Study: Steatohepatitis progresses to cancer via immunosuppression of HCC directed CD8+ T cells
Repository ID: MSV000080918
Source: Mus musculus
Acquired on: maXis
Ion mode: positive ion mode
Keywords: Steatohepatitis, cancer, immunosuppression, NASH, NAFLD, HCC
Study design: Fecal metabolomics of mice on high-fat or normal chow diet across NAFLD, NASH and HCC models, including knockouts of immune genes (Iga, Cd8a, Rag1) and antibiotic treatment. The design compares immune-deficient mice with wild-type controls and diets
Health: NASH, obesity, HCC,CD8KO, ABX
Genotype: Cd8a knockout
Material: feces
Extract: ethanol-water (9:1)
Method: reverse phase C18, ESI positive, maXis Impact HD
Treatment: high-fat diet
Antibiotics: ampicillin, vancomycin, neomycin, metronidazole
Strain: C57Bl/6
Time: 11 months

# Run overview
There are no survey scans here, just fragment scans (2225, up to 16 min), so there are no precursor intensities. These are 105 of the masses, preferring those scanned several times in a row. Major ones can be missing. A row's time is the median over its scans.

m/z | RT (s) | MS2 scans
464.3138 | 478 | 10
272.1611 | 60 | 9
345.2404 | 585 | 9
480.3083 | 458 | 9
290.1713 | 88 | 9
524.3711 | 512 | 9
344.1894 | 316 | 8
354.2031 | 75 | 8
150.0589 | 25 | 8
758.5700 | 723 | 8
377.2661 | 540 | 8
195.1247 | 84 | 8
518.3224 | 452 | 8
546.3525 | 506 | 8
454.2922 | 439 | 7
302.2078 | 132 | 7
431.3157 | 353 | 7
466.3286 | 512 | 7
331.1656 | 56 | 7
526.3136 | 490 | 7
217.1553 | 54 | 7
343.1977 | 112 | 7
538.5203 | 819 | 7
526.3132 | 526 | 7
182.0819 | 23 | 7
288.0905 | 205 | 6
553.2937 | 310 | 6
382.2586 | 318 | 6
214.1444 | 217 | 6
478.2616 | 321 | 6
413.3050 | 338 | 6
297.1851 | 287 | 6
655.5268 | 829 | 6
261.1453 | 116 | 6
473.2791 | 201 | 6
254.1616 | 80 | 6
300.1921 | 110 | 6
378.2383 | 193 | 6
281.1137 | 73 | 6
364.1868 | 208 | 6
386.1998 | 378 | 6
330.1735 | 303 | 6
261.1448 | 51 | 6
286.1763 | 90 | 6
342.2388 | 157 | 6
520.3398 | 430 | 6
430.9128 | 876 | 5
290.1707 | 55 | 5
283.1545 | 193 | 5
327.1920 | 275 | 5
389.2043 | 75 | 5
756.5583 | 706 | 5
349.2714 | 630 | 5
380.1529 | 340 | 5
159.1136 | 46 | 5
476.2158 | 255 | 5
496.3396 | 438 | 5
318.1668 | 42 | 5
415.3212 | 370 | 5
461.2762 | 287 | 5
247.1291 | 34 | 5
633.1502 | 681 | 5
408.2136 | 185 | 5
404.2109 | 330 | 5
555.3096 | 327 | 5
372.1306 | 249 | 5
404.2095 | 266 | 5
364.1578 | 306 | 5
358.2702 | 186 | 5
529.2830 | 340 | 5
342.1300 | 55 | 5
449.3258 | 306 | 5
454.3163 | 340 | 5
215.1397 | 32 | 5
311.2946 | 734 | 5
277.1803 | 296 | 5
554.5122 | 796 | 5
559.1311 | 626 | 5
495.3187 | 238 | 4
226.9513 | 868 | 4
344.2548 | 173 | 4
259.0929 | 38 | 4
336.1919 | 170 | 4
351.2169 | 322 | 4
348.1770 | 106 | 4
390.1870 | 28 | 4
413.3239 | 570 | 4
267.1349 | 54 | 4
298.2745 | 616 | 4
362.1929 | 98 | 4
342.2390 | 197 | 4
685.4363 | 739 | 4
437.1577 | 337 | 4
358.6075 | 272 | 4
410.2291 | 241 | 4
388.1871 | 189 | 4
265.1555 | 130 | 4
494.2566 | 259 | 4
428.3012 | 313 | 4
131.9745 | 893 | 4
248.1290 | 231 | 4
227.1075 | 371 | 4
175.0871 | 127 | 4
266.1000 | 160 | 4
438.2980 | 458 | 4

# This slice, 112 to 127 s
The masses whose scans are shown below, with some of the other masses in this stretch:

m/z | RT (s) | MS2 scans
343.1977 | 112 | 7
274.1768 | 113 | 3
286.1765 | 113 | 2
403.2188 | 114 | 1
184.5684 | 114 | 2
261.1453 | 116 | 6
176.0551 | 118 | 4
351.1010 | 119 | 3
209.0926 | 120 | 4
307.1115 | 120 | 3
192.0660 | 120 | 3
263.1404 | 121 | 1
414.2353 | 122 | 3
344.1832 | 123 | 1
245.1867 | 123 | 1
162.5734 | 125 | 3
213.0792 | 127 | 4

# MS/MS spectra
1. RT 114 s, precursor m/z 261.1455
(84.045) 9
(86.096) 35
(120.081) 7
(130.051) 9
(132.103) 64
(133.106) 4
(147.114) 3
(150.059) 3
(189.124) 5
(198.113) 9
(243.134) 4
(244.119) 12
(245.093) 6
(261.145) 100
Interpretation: Level 3: C11H20N2O5 | [M+H]+ | gamma-Glutamylleucine or isomer | N(=C(O)CCC(N)C(=O)O)C(CC(C)C)C(=O)O. (Carboxylic acids and derivatives).
Assigned peaks: 84.045 C4H6NO+ (loss of C7H15NO4); 86.096 C5H12N+ (loss of C6H9NO5); 130.051 C5H8NO3+ (loss of C6H13NO2); 132.103 C6H14NO2+ (loss of C5H7NO3); 198.113 C10H16NO3+ (loss of CH5NO2); 243.134 C11H19N2O4+ (loss of H2O); 244.119 C11H18NO5+ (loss of NH3); 261.145 C11H21N2O5+ (precursor)

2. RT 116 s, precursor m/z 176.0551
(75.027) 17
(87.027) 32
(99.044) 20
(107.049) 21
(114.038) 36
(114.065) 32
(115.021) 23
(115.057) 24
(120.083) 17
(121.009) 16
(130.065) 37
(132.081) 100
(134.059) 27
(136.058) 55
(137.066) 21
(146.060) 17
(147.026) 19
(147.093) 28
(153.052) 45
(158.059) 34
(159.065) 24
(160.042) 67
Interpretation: Not annotated.

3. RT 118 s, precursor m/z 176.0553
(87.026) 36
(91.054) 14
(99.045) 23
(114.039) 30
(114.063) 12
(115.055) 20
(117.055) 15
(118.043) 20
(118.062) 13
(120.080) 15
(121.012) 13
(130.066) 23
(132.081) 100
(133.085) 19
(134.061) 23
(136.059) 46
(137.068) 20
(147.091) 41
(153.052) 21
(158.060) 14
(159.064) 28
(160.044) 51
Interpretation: Not annotated.

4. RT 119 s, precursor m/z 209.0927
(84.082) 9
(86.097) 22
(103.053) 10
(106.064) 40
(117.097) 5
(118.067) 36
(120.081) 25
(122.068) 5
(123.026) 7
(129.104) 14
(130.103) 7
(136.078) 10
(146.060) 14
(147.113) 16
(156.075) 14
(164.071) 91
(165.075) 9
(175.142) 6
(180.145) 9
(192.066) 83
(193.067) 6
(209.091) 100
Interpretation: Tentatively 2-[[(2S)-2-amino-2-phenylacetyl]amino]acetic acid, NC(C(=O)NCC(=O)O)c1ccccc1 or a related isomer (C10H12N2O3, [M+H]+). Confidence 0.64. Class: Carboxylic acids and derivatives.
Assigned peaks: 84.082 C5H10N+ (loss of C5H3NO3); 103.053 C8H7+ (loss of C2H6N2O3); 106.064 C7H8N+ (loss of C3H5NO3); 120.081 C8H10N+ (loss of C2H3NO3); 146.060 C9H8NO+ (loss of CH5NO2); 164.071 C9H10NO2+ (loss of CH3NO); 192.066 C10H10NO3+ (loss of NH3); 209.091 C10H13N2O3+ (precursor)

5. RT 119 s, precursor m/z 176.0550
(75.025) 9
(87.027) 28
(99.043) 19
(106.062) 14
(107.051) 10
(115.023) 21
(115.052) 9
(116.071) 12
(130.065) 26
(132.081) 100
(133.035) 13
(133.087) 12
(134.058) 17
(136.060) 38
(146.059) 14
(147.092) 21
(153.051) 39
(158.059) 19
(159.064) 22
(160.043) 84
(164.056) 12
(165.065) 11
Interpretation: Fragments with one fitting formula: 116.071 C5H10NO2+.

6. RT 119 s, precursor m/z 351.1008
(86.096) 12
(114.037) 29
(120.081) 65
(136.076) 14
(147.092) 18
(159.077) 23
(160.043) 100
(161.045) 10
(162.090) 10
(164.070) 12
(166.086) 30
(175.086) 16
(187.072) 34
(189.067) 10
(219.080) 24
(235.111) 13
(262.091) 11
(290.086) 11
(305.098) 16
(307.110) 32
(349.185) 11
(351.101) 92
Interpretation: C16H19N2O5S+; most likely C16H18N2O5S as [M+H]+. No structure assigned. Confidence 0.95.
Possible structures for C16H18N2O5S [M+H]+ (probability): penicillin v, CC1(C)SC2C(NC(=O)COc3ccccc3)C(=O)N2C1C(=O)O 0.08; Penicillin X, CC1(C)SC2C(NC(=O)Cc3ccc(O)cc3)C(=O)N2C1C(=O)O 0.06; CC1CSC2C(NC(=O)C(O)c3ccccc3)C(=O)N2C1C(=O)O 0.03; something else 0.83
Assigned peaks: 86.096 C5H12N+; 114.037 C5H8NS+; 120.081 C8H10N+; 136.076 C8H10NO+; 147.092 C9H11N2+; 159.077 C6H11N2O3+ (loss of C10H8O2S); 160.043 C6H10NO2S+ (loss of C10H9NO3); 162.090 C10H12NO+ (loss of C6H7NO4S); 164.070 C9H10NO2+ (loss of C7H9NO3S); 166.086 C9H12NO2+ (loss of C7H7NO3S); 175.086 C10H11N2O+ (loss of C6H8O4S); 187.072 C7H11N2O4+ (loss of C9H8OS); 189.067 C10H9N2O2+ (loss of C6H10O3S); 219.080 C8H15N2O3S+ (loss of C8H4O2); 262.091 C14H16NO2S+ (loss of C2H3NO3); 290.086 C15H16NO3S+ (loss of CH3NO2); 305.098 C15H17N2O3S+ (loss of CH2O2); 307.110 C15H19N2O3S+ (loss of CO2); 351.101 C16H19N2O5S+ (precursor)

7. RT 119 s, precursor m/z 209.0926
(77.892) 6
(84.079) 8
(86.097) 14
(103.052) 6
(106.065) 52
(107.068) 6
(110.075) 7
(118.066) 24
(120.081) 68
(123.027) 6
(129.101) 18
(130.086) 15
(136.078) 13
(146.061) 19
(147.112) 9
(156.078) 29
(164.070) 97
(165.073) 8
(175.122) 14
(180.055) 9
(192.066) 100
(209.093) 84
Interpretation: Tentatively 2-[[(2S)-2-amino-2-phenylacetyl]amino]acetic acid, NC(C(=O)NCC(=O)O)c1ccccc1 or a related isomer (C10H12N2O3, [M+H]+). Confidence 0.63. Class: Carboxylic acids and derivatives.
Assigned peaks: 106.065 C7H8N+ (loss of C3H5NO3); 118.066 C8H8N+ (loss of C2H5NO3); 120.081 C8H10N+ (loss of C2H3NO3); 146.061 C9H8NO+ (loss of CH5NO2); 164.070 C9H10NO2+ (loss of CH3NO); 192.066 C10H10NO3+ (loss of NH3); 209.093 C10H13N2O3+ (precursor)

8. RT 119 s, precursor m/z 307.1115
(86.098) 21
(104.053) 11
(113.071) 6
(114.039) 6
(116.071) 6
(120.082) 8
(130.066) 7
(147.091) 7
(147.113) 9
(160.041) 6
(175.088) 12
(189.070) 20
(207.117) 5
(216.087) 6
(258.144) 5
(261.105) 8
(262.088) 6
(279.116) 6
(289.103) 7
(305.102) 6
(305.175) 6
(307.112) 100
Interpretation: Mass differences fit H2O to 289.103, CO to 279.116, CH3NO to 262.088, CH2O2 to 261.105. Tentative formulas, best first: C15H19N2O3S+ 0.86; C12H23N2O3S2+ 0.13. Top candidate: [M+H]+ of C15H18N2O3S. Assuming C15H19N2O3S+: fragment formulas: 289.103 C15H17N2O2S+, 279.116 C14H19N2O2S+, 262.088 C14H16NO2S+, 261.105 C14H17N2OS+, 189.070 C7H13N2O2S+, 175.088 C10H11N2O+, 147.091 C9H11N2+, 130.066 C9H8N+, 120.082 C8H10N+, 116.071 C5H10NO2+, 114.039 C5H8NS+, 113.071 C5H9N2O+, 104.053 C4H10NS+, 86.098 C5H12N+.

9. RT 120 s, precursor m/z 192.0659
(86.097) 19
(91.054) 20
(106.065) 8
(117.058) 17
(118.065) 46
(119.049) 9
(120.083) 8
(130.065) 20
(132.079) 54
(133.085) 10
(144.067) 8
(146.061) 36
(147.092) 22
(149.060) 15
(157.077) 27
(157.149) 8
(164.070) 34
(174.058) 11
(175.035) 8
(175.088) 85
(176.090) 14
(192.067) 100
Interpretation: Comes out with scan 4, and together they fit one molecule, C10H12N2O3, as [M+H]+ there and [M+H-NH3]+ here. That would make the ion C10H10NO3+.
Assigned peaks: 91.054 C7H7+ (loss of C3H3NO3); 106.065 C7H8N+ (loss of C3H2O3); 118.065 C8H8N+ (loss of C2H2O3); 119.049 C8H7O+ (loss of C2H3NO2); 130.065 C9H8N+ (loss of CH2O3); 146.061 C9H8NO+ (loss of CH2O2); 149.060 C9H9O2+ (loss of HNCO); 164.070 C9H10NO2+ (loss of CO); 192.067 C10H10NO3+ (precursor)

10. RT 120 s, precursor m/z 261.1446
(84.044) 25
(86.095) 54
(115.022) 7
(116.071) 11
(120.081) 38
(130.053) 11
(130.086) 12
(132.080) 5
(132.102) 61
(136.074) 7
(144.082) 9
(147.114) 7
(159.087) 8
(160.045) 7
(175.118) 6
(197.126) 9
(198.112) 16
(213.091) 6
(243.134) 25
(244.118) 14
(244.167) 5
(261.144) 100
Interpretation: Tentatively gamma-Glutamylleucine, CC(C)CC(NC(=O)CCC(N)C(=O)O)C(=O)O or a related isomer (C11H20N2O5, [M+H]+). Confidence 0.51. Class: Carboxylic acids and derivatives.
Assigned peaks: 84.044 C4H6NO+ (loss of C7H15NO4); 86.095 C5H12N+ (loss of C6H9NO5); 116.071 C5H10NO2+ (loss of C6H11NO3); 120.081 C8H10N+; 130.086 C6H12NO2+ (loss of C5H9NO3); 132.080 C9H10N+; 132.102 C6H14NO2+ (loss of C5H7NO3); 144.082 C10H10N+; 147.114 C6H15N2O2+ (loss of C5H6O3); 198.112 C10H16NO3+ (loss of CH5NO2); 243.134 C11H19N2O4+ (loss of H2O); 244.118 C11H18NO5+ (loss of NH3); 261.144 C11H21N2O5+ (precursor)

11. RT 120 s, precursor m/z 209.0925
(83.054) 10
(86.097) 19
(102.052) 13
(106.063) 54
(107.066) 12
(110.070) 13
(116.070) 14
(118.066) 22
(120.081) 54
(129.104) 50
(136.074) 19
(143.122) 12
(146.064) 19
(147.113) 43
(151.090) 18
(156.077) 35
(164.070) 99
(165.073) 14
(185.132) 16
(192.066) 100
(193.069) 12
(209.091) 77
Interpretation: The ion is C10H13N2O3+. Confidence 0.99.
Possible structures for C10H12N2O3 [M+H]+ (probability): 2-[[(2S)-2-amino-2-phenylacetyl]amino]acetic acid, NC(C(=O)NCC(=O)O)c1ccccc1 0.13; something else 0.87
Assigned peaks: 106.063 C7H8N+ (loss of C3H5NO3); 116.070 C5H10NO2+ (loss of C5H3NO); 118.066 C8H8N+ (loss of C2H5NO3); 120.081 C8H10N+ (loss of C2H3NO3); 136.074 C8H10NO+ (loss of C2H3NO2); 164.070 C9H10NO2+ (loss of CH3NO); 192.066 C10H10NO3+ (loss of NH3); 209.091 C10H13N2O3+ (precursor)

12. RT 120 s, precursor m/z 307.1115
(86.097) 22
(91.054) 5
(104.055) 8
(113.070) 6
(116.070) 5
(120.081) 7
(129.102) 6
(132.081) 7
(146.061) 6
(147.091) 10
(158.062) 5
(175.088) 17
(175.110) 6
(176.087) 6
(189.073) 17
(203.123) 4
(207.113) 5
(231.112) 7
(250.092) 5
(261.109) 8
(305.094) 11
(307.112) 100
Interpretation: Tentative formulas, best first: C15H19N2O3S+ 0.90. Top candidate: [M+H]+ of C15H18N2O3S. Assuming C15H19N2O3S+: fragments: 250.092 C13H16NO2S+, 231.112 C13H15N2O2+, 207.113 C11H15N2O2+, 189.073 C12H13S+, 175.110 C7H15N2O3+, 147.091 C9H11N2+, 146.061 C9H8NO+, 132.081 C9H10N+, 129.102 C6H13N2O+, 120.081 C8H10N+, 116.070 C5H10NO2+, 113.070 C5H9N2O+, 91.054 C7H7+, 86.097 C5H12N+.

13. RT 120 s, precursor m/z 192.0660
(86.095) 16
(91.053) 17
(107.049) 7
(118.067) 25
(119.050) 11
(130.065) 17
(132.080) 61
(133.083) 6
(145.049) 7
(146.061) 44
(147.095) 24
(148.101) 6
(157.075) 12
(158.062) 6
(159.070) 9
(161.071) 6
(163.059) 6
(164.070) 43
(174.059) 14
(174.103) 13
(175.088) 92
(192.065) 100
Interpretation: Elutes with scan 4, and the two masses fit one molecule, C10H12N2O3, as [M+H]+ there and [M+H-NH3]+ here. The ion is then C10H10NO3+.

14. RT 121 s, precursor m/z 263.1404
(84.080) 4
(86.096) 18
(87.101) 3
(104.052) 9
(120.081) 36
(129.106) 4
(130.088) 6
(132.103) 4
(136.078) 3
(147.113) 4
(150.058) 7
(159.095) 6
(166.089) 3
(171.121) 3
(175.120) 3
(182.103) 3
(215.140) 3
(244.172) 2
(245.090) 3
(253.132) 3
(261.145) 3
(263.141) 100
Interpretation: C11H23N2O3S+; most likely C11H22N2O3S as [M+H]+. No structure assigned. Confidence 0.81. Class: Carboxylic acids and derivatives. This scan alone may not settle the call.
Possible structures for C11H22N2O3S [M+H]+ (probability): H-Ile-Met-OH, CCC(C)C(N)C(=O)NC(CCSC)C(=O)O 0.07; Leu-met, CSCCC(NC(=O)C(N)CC(C)C)C(=O)O 0.03; something else 0.90
Assigned peaks: 84.080 C5H10N+ (loss of C6H13NO3S); 86.096 C5H12N+ (loss of C6H11NO3S); 104.052 C4H10NS+ (loss of C7H13NO3); 120.081 C8H10N+; 130.088 C6H12NO2+ (loss of C5H11NOS); 132.103 C6H14NO2+ (loss of C5H9NOS); 136.078 C5H14NOS+ (loss of C6H9NO2); 147.113 C6H15N2O2+ (loss of C5H8OS); 150.058 C5H12NO2S+ (loss of C6H11NO); 159.095 C7H15N2S+ (loss of C4H8O3); 166.089 C6H16NO2S+ (loss of C5H7NO); 171.121 C10H19S+ (loss of CH4N2O3); 215.140 C10H19N2O3+ (loss of CH4S); 263.141 C11H23N2O3S+ (precursor)

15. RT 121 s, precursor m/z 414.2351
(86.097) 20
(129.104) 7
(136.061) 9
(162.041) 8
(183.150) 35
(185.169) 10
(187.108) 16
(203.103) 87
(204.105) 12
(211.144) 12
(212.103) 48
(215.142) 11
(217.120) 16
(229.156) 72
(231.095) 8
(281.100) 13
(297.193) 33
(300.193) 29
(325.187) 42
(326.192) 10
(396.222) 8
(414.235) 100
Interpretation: C18H32N5O6+; most likely C18H31N5O6 as [M+H]+. No structure assigned. Confidence 0.93. Class: Polypeptides.
Possible structures for C18H31N5O6 [M+H]+ (probability): CCC(C)C(NC(=O)C1CCCN1C(=O)C(N)CC(N)=O)C(=O)NC(C)C(=O)O (in silico) 0.05; CC(C)CC(NC(=O)C1CCCN1C(=O)CNC(=O)CN)C(=O)NC(C)C(=O)O 0.04; CC(C)CC(NC(=O)C1CCCN1C(=O)C(N)CC(N)=O)C(=O)NC(C)C(=O)O (in silico) 0.03; something else 0.88
Assigned peaks: 86.097 C5H12N+; 129.104 C6H13N2O+; 183.150 C10H19N2O+; 187.108 C8H15N2O3+; 203.103 C8H15N2O4+; 211.144 C11H19N2O2+; 212.103 C9H14N3O3+; 215.142 C15H19O+ (loss of C3H13N5O5); 217.120 C9H17N2O4+ (loss of C9H15N3O2); 229.156 C11H21N2O3+ (loss of C7H11N3O3); 281.100 C14H17O6+ (loss of C4H15N5); 297.193 C14H25N4O3+ (loss of C4H7NO3); 300.193 C14H26N3O4+ (loss of C4H6N2O2); 325.187 C15H25N4O4+ (loss of C3H7NO2); 396.222 C18H30N5O5+ (loss of H2O); 414.235 C18H32N5O6+ (precursor)

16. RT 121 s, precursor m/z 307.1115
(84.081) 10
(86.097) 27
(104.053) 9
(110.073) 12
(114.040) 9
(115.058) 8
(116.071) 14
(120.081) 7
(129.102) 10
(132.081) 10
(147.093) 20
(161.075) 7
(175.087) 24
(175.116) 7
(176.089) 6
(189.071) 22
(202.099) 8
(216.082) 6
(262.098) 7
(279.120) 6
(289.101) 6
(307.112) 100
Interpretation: Best ion formula, uncertain: C15H19N2O3S+. This ion alone may not settle the call. Confidence 0.55.
Assigned peaks: 84.081 C5H10N+; 86.097 C5H12N+; 104.053 C4H10NS+; 115.058 C6H11S+ (loss of C9H8N2O3); 116.071 C5H10NO2+ (loss of C10H9NOS); 120.081 C8H10N+ (loss of C7H9NO3S); 129.102 C6H13N2O+ (loss of C9H6O2S); 132.081 C9H10N+ (loss of C6H9NO3S); 147.093 C9H11N2+ (loss of C6H8O3S); 161.075 C6H13N2OS+ (loss of C9H6O2); 175.087 C10H11N2O+ (loss of C5H8O2S); 189.071 C7H13N2O2S+ (loss of C8H6O); 289.101 C15H17N2O2S+ (loss of H2O); 307.112 C15H19N2O3S+ (precursor)

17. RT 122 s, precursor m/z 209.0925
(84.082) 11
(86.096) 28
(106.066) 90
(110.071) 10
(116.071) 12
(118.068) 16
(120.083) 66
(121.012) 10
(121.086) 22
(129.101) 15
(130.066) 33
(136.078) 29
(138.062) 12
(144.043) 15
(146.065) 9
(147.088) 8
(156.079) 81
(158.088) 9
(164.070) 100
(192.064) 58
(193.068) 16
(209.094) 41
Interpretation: C10H13N2O3+; most likely C10H12N2O3 as [M+H]+. No structure assigned. Confidence 0.85.
Assigned peaks: 84.082 C5H10N+ (loss of C5H3NO3); 106.066 C7H8N+ (loss of C3H5NO3); 116.071 C5H10NO2+ (loss of C5H3NO); 130.066 C9H8N+ (loss of CH5NO3); 144.043 C9H6NO+; 164.070 C9H10NO2+ (loss of CH3NO); 192.064 C10H10NO3+ (loss of NH3); 209.094 C10H13N2O3+ (precursor)

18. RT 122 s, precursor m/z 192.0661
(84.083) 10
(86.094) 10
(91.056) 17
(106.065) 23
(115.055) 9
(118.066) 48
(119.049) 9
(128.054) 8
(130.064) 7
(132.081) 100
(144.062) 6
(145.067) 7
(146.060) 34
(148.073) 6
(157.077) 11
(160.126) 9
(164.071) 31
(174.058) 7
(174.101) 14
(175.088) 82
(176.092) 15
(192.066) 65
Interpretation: Appears at about the same time as scan 4, and the two masses fit one molecule, C10H12N2O3, as [M+H]+ there and [M+H-NH3]+ here. The ion is then C10H10NO3+.
Assigned peaks: 106.065 C7H8N+ (loss of C3H2O3); 115.055 C9H7+ (loss of CH3NO3); 118.066 C8H8N+ (loss of C2H2O3); 119.049 C8H7O+ (loss of C2H3NO2); 130.064 C9H8N+ (loss of CH2O3); 146.060 C9H8NO+ (loss of CH2O2); 164.071 C9H10NO2+ (loss of CO); 192.066 C10H10NO3+ (precursor)

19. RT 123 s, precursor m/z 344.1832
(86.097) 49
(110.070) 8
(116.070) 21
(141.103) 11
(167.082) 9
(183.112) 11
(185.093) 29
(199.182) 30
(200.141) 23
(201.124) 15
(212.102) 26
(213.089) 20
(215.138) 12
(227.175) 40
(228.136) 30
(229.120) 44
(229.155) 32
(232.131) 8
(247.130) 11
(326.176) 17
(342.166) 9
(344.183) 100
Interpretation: Best ion formula, uncertain: C15H26N3O6+. This scan alone may not settle the call. Confidence 0.74.
Assigned peaks: 86.097 C5H12N+; 110.070 C5H8N3+; 116.070 C5H10NO2+; 141.103 C7H13N2O+; 167.082 C8H11N2O2+ (loss of C7H15NO4); 183.112 C9H15N2O2+ (loss of C6H11NO4); 185.093 C8H13N2O3+ (loss of C7H13NO3); 199.182 C11H23N2O+ (loss of C4H3NO5); 201.124 C9H17N2O3+ (loss of C6H9NO3); 212.102 C9H14N3O3+ (loss of C6H12O3); 215.138 C10H19N2O3+ (loss of C5H7NO3); 227.175 C12H23N2O2+ (loss of C3H3NO4); 229.155 C11H21N2O3+ (loss of C4H5NO3); 247.130 C10H19N2O5+ (loss of C5H7NO); 344.183 C15H26N3O6+ (precursor)

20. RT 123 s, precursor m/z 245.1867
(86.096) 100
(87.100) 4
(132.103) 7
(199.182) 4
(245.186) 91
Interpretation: C12H25N2O3+; most likely C12H24N2O3 as [M+H]+. No structure assigned. Confidence 0.98. Class: Carboxylic acids and derivatives.
Possible structures for C12H24N2O3 [M+H]+ (probability): Isoleucylisoleucine, CCC(C)C(N)C(=O)NC(C(=O)O)C(C)CC 0.06; Leucylleucine, CC(C)CC(N)C(=O)NC(CC(C)C)C(=O)O 0.05; H-Leu-Ile-OH, CCC(C)C(NC(=O)C(N)CC(C)C)C(=O)O 0.05; H-Ile-Leu-OH, CCC(C)C(N)C(=O)NC(CC(C)C)C(=O)O 0.04; something else 0.80
Assigned peaks: 86.096 C5H12N+ (loss of C7H13NO3); 132.103 C6H14NO2+ (loss of C6H11NO); 199.182 C11H23N2O+ (loss of CH2O2); 245.186 C12H25N2O3+ (precursor)

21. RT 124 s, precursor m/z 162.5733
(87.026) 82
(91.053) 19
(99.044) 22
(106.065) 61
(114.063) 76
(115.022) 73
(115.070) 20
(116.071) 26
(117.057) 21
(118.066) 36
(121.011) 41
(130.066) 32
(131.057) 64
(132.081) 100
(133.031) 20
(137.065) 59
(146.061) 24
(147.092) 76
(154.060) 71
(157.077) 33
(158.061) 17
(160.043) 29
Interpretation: No confident match or formula.

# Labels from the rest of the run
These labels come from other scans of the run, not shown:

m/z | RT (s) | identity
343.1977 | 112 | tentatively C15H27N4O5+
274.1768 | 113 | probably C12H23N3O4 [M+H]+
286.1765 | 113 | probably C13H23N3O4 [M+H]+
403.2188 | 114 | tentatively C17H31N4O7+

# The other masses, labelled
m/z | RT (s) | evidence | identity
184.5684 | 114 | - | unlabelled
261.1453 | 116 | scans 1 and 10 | tentatively gamma-Glutamylleucine or an isomer, C11H20N2O5 [M+H]+
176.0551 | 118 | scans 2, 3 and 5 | unlabelled
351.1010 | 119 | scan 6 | probably C16H18N2O5S [M+H]+
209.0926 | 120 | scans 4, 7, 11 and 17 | tentatively 2-[[(2S)-2-amino-2-phenylacetyl]amino]acetic acid or an isomer, C10H12N2O3 [M+H]+
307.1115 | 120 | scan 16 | tentatively C15H19N2O3S+
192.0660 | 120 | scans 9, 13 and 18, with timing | probably [M+H-NH3]+ of the molecule that gives 209.0926 (C10H12N2O3)
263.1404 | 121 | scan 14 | probably C11H22N2O3S [M+H]+
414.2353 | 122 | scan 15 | probably C18H31N5O6 [M+H]+
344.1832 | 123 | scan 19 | tentatively C15H26N3O6+
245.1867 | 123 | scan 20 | probably C12H24N2O3 [M+H]+
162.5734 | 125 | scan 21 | unlabelled
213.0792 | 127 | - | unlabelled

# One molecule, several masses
- At 120 s, 2 masses probably come from one molecule, tentatively 2-[[(2S)-2-amino-2-phenylacetyl]amino]acetic acid or an isomer (C10H12N2O3): 209.0926 [M+H]+ and 192.0660 [M+H-NH3]+.